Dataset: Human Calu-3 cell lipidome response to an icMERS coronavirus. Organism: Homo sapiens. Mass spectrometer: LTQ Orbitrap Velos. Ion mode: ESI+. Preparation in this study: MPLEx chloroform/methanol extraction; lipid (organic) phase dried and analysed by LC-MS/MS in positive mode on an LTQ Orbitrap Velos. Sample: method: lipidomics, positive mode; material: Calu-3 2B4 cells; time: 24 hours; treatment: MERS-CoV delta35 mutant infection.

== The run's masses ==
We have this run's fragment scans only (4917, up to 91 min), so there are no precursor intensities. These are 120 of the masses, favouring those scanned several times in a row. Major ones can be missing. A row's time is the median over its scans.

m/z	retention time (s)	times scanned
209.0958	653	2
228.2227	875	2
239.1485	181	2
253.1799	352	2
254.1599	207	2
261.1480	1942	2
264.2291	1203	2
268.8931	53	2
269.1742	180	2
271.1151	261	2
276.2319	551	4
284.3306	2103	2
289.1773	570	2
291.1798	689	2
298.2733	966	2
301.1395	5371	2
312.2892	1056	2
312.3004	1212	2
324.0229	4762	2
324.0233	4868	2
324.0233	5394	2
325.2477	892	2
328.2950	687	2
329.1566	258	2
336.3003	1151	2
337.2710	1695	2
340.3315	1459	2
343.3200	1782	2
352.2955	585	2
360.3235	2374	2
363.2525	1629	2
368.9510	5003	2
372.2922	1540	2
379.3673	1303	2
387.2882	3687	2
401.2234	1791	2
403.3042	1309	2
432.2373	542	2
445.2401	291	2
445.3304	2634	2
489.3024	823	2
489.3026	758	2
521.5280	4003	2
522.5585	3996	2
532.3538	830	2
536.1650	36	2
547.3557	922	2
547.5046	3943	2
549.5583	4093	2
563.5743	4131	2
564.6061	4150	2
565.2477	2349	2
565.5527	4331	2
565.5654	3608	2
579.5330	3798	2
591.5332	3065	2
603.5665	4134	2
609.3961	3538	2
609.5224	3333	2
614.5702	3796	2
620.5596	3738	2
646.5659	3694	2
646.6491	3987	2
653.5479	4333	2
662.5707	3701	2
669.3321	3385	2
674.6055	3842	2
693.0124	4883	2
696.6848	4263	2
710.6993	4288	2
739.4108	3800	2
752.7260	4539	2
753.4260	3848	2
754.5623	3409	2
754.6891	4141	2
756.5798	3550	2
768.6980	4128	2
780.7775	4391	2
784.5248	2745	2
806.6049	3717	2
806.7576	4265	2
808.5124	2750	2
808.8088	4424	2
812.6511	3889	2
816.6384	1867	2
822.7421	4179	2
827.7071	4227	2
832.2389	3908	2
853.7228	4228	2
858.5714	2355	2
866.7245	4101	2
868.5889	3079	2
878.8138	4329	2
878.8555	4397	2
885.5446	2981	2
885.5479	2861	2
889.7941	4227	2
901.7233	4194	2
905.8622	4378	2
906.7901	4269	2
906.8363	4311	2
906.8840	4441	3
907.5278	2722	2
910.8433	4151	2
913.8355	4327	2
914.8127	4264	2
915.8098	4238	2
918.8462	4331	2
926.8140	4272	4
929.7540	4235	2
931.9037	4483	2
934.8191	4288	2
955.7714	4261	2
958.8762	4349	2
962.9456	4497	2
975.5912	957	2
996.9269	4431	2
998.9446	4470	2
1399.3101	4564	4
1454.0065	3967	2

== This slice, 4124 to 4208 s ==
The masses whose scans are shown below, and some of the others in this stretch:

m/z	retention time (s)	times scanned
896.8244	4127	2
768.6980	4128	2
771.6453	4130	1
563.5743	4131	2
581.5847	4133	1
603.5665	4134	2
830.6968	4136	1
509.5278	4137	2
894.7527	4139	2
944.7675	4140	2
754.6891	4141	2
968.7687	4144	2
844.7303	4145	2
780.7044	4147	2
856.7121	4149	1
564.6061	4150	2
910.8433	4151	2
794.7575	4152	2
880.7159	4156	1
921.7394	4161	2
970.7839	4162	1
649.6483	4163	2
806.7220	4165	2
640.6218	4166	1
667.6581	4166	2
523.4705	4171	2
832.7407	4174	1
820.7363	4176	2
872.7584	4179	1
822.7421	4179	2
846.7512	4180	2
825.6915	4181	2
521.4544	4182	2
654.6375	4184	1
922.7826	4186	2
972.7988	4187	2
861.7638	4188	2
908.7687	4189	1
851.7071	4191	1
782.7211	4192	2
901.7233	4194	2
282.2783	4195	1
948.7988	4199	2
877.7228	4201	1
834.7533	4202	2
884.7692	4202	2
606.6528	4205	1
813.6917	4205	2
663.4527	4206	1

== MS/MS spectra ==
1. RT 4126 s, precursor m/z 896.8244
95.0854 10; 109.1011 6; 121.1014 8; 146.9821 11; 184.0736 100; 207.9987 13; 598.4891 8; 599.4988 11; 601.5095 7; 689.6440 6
Small ions: 121.1014 C9H13+, 109.1011 C8H13+, 95.0854 C7H11+. No confident formula. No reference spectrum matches.

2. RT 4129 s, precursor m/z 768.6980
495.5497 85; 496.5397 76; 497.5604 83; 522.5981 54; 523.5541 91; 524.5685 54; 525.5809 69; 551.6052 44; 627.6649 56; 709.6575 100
Best ion formula, uncertain: C47H92NO6+. The selected precursor is its M+2 isotope peak.

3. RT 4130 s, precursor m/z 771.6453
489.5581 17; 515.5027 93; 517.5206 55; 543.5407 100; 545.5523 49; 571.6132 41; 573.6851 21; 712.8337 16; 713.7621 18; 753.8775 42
The ion is C47H88NaO6+. This scan alone may not settle the call.

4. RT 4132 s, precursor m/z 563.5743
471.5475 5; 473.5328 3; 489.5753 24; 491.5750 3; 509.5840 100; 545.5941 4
Likely inorganic or metal-containing ion. This scan alone may not settle the call.

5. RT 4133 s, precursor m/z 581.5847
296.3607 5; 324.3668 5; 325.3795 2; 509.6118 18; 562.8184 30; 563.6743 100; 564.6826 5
Best ion formula, uncertain: C38H77O3+. Another ion of the same compound would help confirm this.

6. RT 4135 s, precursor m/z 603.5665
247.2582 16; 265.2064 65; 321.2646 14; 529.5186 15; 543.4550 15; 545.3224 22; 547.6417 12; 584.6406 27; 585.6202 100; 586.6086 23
Best ion formula, uncertain: C38H76NaO3+. Another ion of the same compound would help confirm this.

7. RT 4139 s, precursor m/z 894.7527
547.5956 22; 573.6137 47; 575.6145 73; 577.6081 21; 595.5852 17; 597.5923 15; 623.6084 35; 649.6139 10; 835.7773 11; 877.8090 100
Best ion formula, uncertain: C57H100NO6+.

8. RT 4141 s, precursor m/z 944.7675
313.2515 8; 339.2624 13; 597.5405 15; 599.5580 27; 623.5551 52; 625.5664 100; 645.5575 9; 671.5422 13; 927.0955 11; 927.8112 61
The ion is C61H102NO6+. Likely class: Glycerolipids.
Assigned peaks: 671.5422 C46H71O3+ | 623.5551 C46H71+ | 599.5580 C44H71+ | 597.5405 C44H69+

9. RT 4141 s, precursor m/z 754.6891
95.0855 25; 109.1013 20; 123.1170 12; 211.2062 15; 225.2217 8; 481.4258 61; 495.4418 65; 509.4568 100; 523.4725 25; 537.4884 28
Lipid: TG 43:0 (C46H88O6, [M+NH4]+).
Assigned peaks: 537.4884 C34H65O4+ | 523.4725 C33H63O4+ | 509.4568 C32H61O4+ | 495.4418 C31H59O4+ | 481.4258 C30H57O4+ | 225.2217 C15H29O+ | 211.2062 C14H27O+ | 123.1170 C9H15+ | 109.1013 C8H13+ | 95.0855 C7H11+

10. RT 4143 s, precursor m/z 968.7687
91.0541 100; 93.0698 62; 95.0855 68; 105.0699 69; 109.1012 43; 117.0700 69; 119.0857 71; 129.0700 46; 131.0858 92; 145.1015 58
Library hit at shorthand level: TG 60:12 | C63H98O6 | [M+NH4]+. Compound class: triacylglycerol.
Assigned peaks: 145.1015 C11H13+ | 131.0858 C10H11+ | 129.0700 C10H9+ | 119.0857 C9H11+ | 117.0700 C9H9+ | 109.1012 C8H13+ | 105.0699 C8H9+ | 95.0855 C7H11+ | 93.0698 C7H9+ | 91.0541 C7H7+

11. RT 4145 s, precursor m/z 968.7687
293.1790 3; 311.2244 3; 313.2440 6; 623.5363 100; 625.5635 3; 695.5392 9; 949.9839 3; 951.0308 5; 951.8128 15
Best ion formula, uncertain: C63H102NO6+. This scan alone may not settle the call.

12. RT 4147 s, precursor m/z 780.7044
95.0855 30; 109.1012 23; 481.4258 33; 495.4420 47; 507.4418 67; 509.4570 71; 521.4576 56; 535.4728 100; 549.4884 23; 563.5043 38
[M+NH4]+ of TG 45:1, C48H90O6 (rule-based lipid annotation). Only the total of carbons and double bonds is known.
Assigned peaks: 563.5043 C36H67O4+ | 549.4884 C35H65O4+ | 535.4728 C34H63O4+ | 521.4576 C33H61O4+ | 509.4570 C32H61O4+ | 507.4418 C32H59O4+ | 495.4420 C31H59O4+ | 481.4258 C30H57O4+ | 109.1012 C8H13+ | 95.0855 C7H11+

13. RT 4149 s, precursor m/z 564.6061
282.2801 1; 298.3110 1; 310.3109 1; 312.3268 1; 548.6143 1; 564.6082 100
The ion is C38H78NO+.
Assigned peaks: 564.6082 C38H78NO+ (precursor) | 312.3268 C20H42NO+ | 310.3109 C20H40NO+ | 298.3110 C19H40NO+ | 282.2801 C18H36NO+
Chance of each structure for C38H77NO [M+H]+: N-octadecylicosanamide, CCCCCCCCCCCCCCCCCCCC(=O)NCCCCCCCCCCCCCCCCCC 0.13 | N-methyl-N-nonadecyloctadecanamide, CCCCCCCCCCCCCCCCCCCN(C)C(=O)CCCCCCCCCCCCCCCCC 0.06 | N-ethyl-N-octadecyloctadecanamide, CCCCCCCCCCCCCCCCCCN(CC)C(=O)CCCCCCCCCCCCCCCCC 0.03 | something else 0.78

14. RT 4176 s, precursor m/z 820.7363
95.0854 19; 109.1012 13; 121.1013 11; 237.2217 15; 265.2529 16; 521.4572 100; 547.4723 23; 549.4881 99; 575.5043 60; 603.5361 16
[M+NH4]+ of TG 48:2, C51H94O6 (rule-based lipid annotation). Only the total of carbons and double bonds is known.
Assigned peaks: 603.5361 C39H71O4+ | 575.5043 C37H67O4+ | 549.4881 C35H65O4+ | 547.4723 C35H63O4+ | 521.4572 C33H61O4+ | 265.2529 C18H33O+ | 237.2217 C16H29O+ | 121.1013 C9H13+ | 109.1012 C8H13+ | 95.0854 C7H11+

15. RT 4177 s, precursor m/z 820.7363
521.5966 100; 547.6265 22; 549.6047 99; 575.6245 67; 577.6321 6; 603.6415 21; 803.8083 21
Best ion formula, uncertain: C51H98NO6+. This scan alone may not settle the call.

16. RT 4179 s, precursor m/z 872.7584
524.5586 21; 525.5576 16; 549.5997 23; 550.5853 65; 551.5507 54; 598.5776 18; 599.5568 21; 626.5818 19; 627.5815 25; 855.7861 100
Best ion formula, uncertain: C55H100NO6+. The selected precursor is its M+2 isotope peak.

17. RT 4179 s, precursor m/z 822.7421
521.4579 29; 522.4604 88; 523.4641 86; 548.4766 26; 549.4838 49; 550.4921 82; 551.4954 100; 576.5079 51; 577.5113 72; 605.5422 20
No confident formula. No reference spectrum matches.

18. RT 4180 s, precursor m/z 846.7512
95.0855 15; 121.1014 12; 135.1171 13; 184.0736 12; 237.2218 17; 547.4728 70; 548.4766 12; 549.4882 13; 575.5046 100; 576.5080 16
Lipid: TG 50:3 (C53H96O6, [M+NH4]+). Sum composition; the individual chains are not resolved.
Assigned peaks: 575.5046 C37H67O4+ | 549.4882 C35H65O4+ | 547.4728 C35H63O4+ | 237.2218 C16H29O+ | 135.1171 C10H15+ | 121.1014 C9H13+ | 95.0855 C7H11+

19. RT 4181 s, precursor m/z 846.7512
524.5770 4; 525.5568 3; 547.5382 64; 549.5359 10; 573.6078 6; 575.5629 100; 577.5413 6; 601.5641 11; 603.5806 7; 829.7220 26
Best ion formula, uncertain: C53H100NO6+. This scan alone may not settle the call.
Assigned peaks: 524.5770 C35H74NO+

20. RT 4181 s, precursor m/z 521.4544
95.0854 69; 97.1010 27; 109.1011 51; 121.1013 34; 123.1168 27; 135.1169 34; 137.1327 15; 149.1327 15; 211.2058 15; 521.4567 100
The ion is C33H61O4+. Likely class: Glycerolipids.
Assigned peaks: 521.4567 C33H61O4+ (precursor) | 211.2058 C14H27O+ | 149.1327 C11H17+ | 137.1327 C10H17+ | 135.1169 C10H15+ | 123.1168 C9H15+ | 121.1013 C9H13+ | 109.1011 C8H13+ | 97.1010 C7H13+ | 95.0854 C7H11+

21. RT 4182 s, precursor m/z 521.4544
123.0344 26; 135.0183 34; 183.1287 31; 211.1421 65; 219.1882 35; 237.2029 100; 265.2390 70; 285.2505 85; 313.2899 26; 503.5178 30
Best ion formula, uncertain: C33H61O4+. This scan alone may not settle the call. Some main peaks are unassigned, so the spectrum may be mixed.

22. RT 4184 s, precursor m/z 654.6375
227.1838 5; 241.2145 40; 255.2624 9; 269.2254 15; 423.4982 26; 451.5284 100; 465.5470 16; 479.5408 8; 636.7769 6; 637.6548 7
Best ion formula, uncertain: C41H84NO4+. This scan alone may not settle the call.

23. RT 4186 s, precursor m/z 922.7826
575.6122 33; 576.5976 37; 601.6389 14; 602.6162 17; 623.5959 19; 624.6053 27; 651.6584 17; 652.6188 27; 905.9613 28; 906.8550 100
Best ion formula, uncertain: C59H104NO6+.

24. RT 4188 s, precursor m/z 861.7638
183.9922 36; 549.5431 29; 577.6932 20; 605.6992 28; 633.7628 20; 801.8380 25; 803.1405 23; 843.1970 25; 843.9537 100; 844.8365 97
Best ion formula, uncertain: C53H101N2O6+. Another ion of the same compound would help confirm this.

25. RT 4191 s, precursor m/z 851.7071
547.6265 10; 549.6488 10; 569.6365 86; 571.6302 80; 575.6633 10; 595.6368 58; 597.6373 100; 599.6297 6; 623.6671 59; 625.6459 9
Best ion formula, uncertain: C53H96NaO6+. This scan alone may not settle the call.

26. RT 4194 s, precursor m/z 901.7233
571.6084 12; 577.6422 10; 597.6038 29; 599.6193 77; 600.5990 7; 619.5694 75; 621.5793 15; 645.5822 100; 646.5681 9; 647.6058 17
Best ion formula, uncertain: C57H98NaO6+.
Assigned peaks: 621.5793 C38H78NaO4+ | 619.5694 C40H75O4+

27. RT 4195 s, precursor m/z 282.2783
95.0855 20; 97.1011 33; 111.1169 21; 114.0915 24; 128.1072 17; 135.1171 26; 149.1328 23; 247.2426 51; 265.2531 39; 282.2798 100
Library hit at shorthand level: FA 18:1 amide | C18H35NO | [M+H]+. The chain is known only by its carbons and double bonds. Compound class: fatty acid amide.
Assigned peaks: 282.2798 C18H36NO+ (precursor) | 265.2531 C18H33O+ (loss of NH3) | 247.2426 C18H31+ (loss of H2O + NH3) | 149.1328 C11H17+ | 135.1171 C10H15+ | 128.1072 C7H14NO+ | 114.0915 C6H12NO+ | 111.1169 C8H15+ | 97.1011 C7H13+ | 95.0855 C7H11+

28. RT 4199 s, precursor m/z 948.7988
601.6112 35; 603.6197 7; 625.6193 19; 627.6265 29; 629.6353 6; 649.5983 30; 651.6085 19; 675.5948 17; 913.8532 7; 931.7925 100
Best ion formula, uncertain: C61H106NO6+.

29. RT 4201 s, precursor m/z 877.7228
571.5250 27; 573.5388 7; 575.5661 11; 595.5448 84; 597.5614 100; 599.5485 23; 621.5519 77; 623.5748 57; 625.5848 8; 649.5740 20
C55H98NaO6+; most likely C55H98O6 as [M+Na]+. No structure assigned. Likely class: Glycerolipids. This scan alone may not settle the call.
Assigned peaks: 649.5740 C39H78NaO5+

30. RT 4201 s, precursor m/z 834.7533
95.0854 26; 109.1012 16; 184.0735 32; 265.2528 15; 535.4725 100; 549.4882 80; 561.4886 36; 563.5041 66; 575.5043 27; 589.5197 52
triacylglycerol; TG 49:2; C52H96O6; [M+NH4]+. Sum composition; the individual chains are not resolved.
Assigned peaks: 589.5197 C38H69O4+ | 575.5043 C37H67O4+ | 563.5041 C36H67O4+ | 561.4886 C36H65O4+ | 549.4882 C35H65O4+ | 535.4725 C34H63O4+ | 265.2528 C18H33O+ | 109.1012 C8H13+ | 95.0854 C7H11+

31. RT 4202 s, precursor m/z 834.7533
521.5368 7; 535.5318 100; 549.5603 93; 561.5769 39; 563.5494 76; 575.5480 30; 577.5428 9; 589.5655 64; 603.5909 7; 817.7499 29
Best ion formula, uncertain: C52H100NO6+.
Assigned peaks: 817.7499 C52H99NO5+• | 549.5603 C37H73O2+

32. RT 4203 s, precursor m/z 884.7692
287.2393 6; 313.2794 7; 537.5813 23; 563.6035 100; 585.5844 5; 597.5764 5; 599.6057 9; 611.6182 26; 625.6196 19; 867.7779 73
The ion is C56H102NO6+. This scan alone may not settle the call.

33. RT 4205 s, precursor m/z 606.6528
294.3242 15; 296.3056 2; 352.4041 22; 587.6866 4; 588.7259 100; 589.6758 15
Likely inorganic or metal-containing ion.

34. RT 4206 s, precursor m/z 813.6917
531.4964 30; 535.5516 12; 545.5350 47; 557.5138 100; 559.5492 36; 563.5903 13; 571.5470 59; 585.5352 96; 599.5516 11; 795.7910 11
Best ion formula, uncertain: C50H94NaO6+. Another ion of the same compound would help confirm this.

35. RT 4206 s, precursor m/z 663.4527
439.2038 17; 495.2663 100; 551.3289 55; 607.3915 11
[M+H]+ of Tris(2,4-di-tert-butylphenyl)phosphate (C42H63O4P); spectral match. CC(C)(C)c1ccc(OP(=O)(Oc2ccc(C(C)(C)C)cc2C(C)(C)C)Oc2ccc(C(C)(C)C)cc2C(C)(C)C)c(C(C)(C)C)c1 A positional isomer or stereoisomer could give the same spectrum. (Organic acids and derivatives / Organic phosphoric acids and derivatives).
Assigned peaks: 607.3915 C38H56O4P+ (loss of C4H8) | 551.3289 C34H48O4P+ | 495.2663 C30H40O4P+ | 439.2038 C26H32O4P+

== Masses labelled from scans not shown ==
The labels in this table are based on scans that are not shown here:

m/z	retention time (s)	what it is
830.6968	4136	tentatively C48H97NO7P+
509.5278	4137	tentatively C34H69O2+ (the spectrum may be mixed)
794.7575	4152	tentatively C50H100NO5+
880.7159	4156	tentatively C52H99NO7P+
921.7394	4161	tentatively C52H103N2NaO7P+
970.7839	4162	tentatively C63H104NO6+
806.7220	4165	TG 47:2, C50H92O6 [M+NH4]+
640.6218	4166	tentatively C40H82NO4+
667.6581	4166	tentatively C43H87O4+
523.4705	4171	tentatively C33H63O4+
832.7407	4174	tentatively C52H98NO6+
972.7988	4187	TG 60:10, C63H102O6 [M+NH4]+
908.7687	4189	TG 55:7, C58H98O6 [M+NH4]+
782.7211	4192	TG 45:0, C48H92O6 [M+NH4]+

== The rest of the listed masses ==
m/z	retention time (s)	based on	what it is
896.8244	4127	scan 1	not assigned
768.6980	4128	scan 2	perhaps an isotope peak of C47H92NO6+
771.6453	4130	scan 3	probably C47H88NaO6+
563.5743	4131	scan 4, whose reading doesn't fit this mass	not assigned
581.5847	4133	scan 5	tentatively C38H77O3+
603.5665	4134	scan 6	tentatively C38H76NaO3+
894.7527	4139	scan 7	tentatively C57H100NO6+
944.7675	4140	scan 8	C61H102NO6+
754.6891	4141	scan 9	TG 43:0, C46H88O6 [M+NH4]+
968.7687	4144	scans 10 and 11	putatively TG 60:12, C63H98O6 [M+NH4]+
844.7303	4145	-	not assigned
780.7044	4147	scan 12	TG 45:1, C48H90O6 [M+NH4]+
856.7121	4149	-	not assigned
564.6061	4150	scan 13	C38H78NO+
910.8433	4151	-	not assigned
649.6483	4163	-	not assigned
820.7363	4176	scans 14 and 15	TG 48:2, C51H94O6 [M+NH4]+
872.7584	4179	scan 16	perhaps an isotope peak of C55H100NO6+
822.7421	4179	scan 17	not assigned
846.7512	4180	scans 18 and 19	TG 50:3, C53H96O6 [M+NH4]+
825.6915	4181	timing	probably [M+Na]+ of the molecule that gives 820.7363 (TG 48:2)
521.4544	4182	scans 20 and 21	C33H61O4+
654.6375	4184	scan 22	tentatively C41H84NO4+
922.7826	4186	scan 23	tentatively C59H104NO6+
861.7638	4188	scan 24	tentatively C53H101N2O6+
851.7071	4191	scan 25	tentatively C53H96NaO6+
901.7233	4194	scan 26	tentatively C57H98NaO6+
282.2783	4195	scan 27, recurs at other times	putatively FA 18:1 amide, C18H35NO [M+H]+, usually a lab contaminant (perhaps background, or a peak's tail)
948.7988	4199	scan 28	tentatively C61H106NO6+
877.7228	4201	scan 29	probably C55H98O6 [M+Na]+
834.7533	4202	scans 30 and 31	TG 49:2, C52H96O6 [M+NH4]+
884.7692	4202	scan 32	probably C56H102NO6+
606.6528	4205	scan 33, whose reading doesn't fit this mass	not assigned
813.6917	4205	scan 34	tentatively C50H94NaO6+
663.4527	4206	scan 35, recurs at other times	putatively Tris(2,4-di-tert-butylphenyl)phosphate, C42H63O4P [M+H]+, usually a lab contaminant (perhaps background, or a peak's tail)

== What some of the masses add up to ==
- At 4176 s, 2 masses probably come from one molecule, TG 48:2 (C51H94O6): 820.7363 [M+NH4]+ and 825.6915 [M+Na]+.